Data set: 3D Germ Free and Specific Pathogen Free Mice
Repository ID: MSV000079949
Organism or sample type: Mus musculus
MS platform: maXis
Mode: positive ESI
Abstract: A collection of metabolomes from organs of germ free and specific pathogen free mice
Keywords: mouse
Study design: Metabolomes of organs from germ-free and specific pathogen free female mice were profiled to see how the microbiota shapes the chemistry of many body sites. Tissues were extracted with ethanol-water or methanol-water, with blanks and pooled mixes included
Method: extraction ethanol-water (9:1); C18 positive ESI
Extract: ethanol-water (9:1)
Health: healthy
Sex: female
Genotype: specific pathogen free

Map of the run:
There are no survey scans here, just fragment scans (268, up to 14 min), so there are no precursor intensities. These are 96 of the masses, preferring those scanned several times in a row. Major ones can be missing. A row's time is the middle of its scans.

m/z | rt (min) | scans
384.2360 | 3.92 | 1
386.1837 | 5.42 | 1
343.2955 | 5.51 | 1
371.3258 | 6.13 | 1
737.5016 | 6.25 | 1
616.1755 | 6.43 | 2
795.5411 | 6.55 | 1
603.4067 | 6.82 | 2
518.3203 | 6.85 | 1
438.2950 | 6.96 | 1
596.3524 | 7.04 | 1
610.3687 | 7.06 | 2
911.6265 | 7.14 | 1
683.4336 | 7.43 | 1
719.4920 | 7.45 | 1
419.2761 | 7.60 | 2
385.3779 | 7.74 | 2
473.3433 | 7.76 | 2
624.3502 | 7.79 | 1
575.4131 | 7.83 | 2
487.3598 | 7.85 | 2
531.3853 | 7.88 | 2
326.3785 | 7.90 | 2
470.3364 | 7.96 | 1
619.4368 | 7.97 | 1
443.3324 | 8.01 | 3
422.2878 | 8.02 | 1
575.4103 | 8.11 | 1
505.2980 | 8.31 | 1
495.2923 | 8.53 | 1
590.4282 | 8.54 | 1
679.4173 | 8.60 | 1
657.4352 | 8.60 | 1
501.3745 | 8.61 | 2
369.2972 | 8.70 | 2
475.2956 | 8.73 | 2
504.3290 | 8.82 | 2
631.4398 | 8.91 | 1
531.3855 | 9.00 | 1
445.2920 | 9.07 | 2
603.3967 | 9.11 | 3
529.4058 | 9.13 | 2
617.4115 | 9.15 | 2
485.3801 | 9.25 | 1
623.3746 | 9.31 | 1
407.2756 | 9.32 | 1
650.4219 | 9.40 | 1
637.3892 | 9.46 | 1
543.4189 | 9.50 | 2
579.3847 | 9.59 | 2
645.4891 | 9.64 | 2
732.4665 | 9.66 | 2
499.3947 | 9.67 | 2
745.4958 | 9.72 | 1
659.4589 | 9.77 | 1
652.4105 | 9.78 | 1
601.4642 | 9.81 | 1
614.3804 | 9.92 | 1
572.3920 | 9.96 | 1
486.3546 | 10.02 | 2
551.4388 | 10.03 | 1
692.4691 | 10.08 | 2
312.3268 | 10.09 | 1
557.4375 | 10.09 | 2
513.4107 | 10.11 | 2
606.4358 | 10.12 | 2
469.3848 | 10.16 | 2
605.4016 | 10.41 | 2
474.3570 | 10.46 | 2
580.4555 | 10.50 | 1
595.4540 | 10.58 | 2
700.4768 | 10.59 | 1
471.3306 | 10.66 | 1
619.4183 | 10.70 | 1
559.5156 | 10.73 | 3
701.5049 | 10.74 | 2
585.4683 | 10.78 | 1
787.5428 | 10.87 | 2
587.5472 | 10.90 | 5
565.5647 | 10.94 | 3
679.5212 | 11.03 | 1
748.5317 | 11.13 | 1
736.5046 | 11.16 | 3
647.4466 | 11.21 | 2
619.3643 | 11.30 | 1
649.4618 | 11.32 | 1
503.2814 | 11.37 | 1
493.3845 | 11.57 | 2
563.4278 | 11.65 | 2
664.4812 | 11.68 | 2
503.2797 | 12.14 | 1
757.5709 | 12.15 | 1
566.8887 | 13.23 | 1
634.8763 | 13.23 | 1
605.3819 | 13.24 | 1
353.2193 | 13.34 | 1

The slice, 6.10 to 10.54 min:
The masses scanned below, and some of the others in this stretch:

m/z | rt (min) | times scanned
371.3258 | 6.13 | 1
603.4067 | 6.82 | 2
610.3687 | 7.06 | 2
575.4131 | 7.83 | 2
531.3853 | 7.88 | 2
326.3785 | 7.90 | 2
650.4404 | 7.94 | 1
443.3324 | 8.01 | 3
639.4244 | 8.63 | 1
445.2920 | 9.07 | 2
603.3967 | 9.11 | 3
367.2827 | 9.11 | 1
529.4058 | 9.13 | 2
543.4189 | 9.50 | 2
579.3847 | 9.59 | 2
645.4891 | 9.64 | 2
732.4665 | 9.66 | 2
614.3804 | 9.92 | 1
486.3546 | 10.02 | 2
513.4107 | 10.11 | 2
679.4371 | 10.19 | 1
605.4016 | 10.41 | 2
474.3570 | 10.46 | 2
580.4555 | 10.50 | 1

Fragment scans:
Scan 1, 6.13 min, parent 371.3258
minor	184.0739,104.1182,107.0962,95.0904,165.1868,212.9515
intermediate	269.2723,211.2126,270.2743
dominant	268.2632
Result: The ion is C21H43N2O3+.
Peaks:
268.2632 C17H34NO+

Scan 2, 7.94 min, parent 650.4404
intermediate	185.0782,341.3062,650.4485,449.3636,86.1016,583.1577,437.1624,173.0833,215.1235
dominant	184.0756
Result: Tentatively the lipid PC 25:1;O (C33H64NO9P, [M+H]+).
Peaks:
173.0833 C11H11NO+•
184.0756 C12H10NO+
341.3062 C21H41O3+
449.3636 C28H49O4+

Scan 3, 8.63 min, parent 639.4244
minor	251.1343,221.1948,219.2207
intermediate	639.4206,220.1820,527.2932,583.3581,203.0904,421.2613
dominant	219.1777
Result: Ion formula probably C39H59O7+. Another ion of the same compound would help confirm this. Much of the strong signal is not assigned to this ion.

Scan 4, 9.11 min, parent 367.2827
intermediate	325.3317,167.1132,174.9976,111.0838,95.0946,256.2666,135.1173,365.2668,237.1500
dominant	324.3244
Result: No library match. No formula scored well. By mass alone: 135.1173 C10H15+.

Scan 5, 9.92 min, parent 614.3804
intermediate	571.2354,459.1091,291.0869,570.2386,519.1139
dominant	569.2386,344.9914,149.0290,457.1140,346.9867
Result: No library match. No formula scored well.

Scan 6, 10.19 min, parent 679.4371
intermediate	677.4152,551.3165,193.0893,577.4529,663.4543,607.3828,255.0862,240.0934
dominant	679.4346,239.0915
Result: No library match. No formula scored well.

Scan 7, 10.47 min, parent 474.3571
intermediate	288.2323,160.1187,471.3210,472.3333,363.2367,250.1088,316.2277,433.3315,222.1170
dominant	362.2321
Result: The ion is C29H48NO4+. Likely class: Quinolines and derivatives.
Peaks:
250.1088 C13H16NO4+
288.2323 C19H30NO+
316.2277 C20H30NO2+
362.2321 C21H32NO4+
433.3315 C27H45O4+ (C2H3N lost)

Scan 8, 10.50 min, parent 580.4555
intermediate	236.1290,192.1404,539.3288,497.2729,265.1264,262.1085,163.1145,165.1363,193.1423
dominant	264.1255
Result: Ion formula probably C34H62NO6+. Another ion of the same compound would help confirm this.

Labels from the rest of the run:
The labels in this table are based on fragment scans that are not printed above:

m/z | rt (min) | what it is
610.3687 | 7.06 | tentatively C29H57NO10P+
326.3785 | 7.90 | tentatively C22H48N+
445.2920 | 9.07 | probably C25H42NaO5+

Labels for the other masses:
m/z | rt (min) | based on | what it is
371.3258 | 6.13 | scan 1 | C21H43N2O3+
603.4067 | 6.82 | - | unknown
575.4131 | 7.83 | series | likely a PEG-type polymer or detergent, in a series with steps of C2H4O
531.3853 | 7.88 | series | likely a PEG-type polymer or detergent, in a series with steps of C2H4O
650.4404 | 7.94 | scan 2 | tentatively PC 25:1;O, C33H64NO9P [M+H]+
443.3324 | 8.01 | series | likely a PEG-type polymer or detergent, in a series with steps of C2H4O
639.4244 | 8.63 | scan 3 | tentatively C39H59O7+ (the spectrum may be mixed)
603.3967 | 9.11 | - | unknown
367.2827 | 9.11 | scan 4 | unknown
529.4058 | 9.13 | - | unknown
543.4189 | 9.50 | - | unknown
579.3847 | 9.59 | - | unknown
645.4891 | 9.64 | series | likely a PEG-type polymer or detergent, in a series with steps of C2H4O
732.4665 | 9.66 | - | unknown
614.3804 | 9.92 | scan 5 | unknown
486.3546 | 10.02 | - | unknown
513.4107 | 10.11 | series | likely a PEG-type polymer or detergent, in a series with steps of C2H4O
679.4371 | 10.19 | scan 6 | unknown
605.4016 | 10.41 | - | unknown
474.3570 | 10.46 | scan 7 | C29H48NO4+
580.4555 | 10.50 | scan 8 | tentatively C34H62NO6+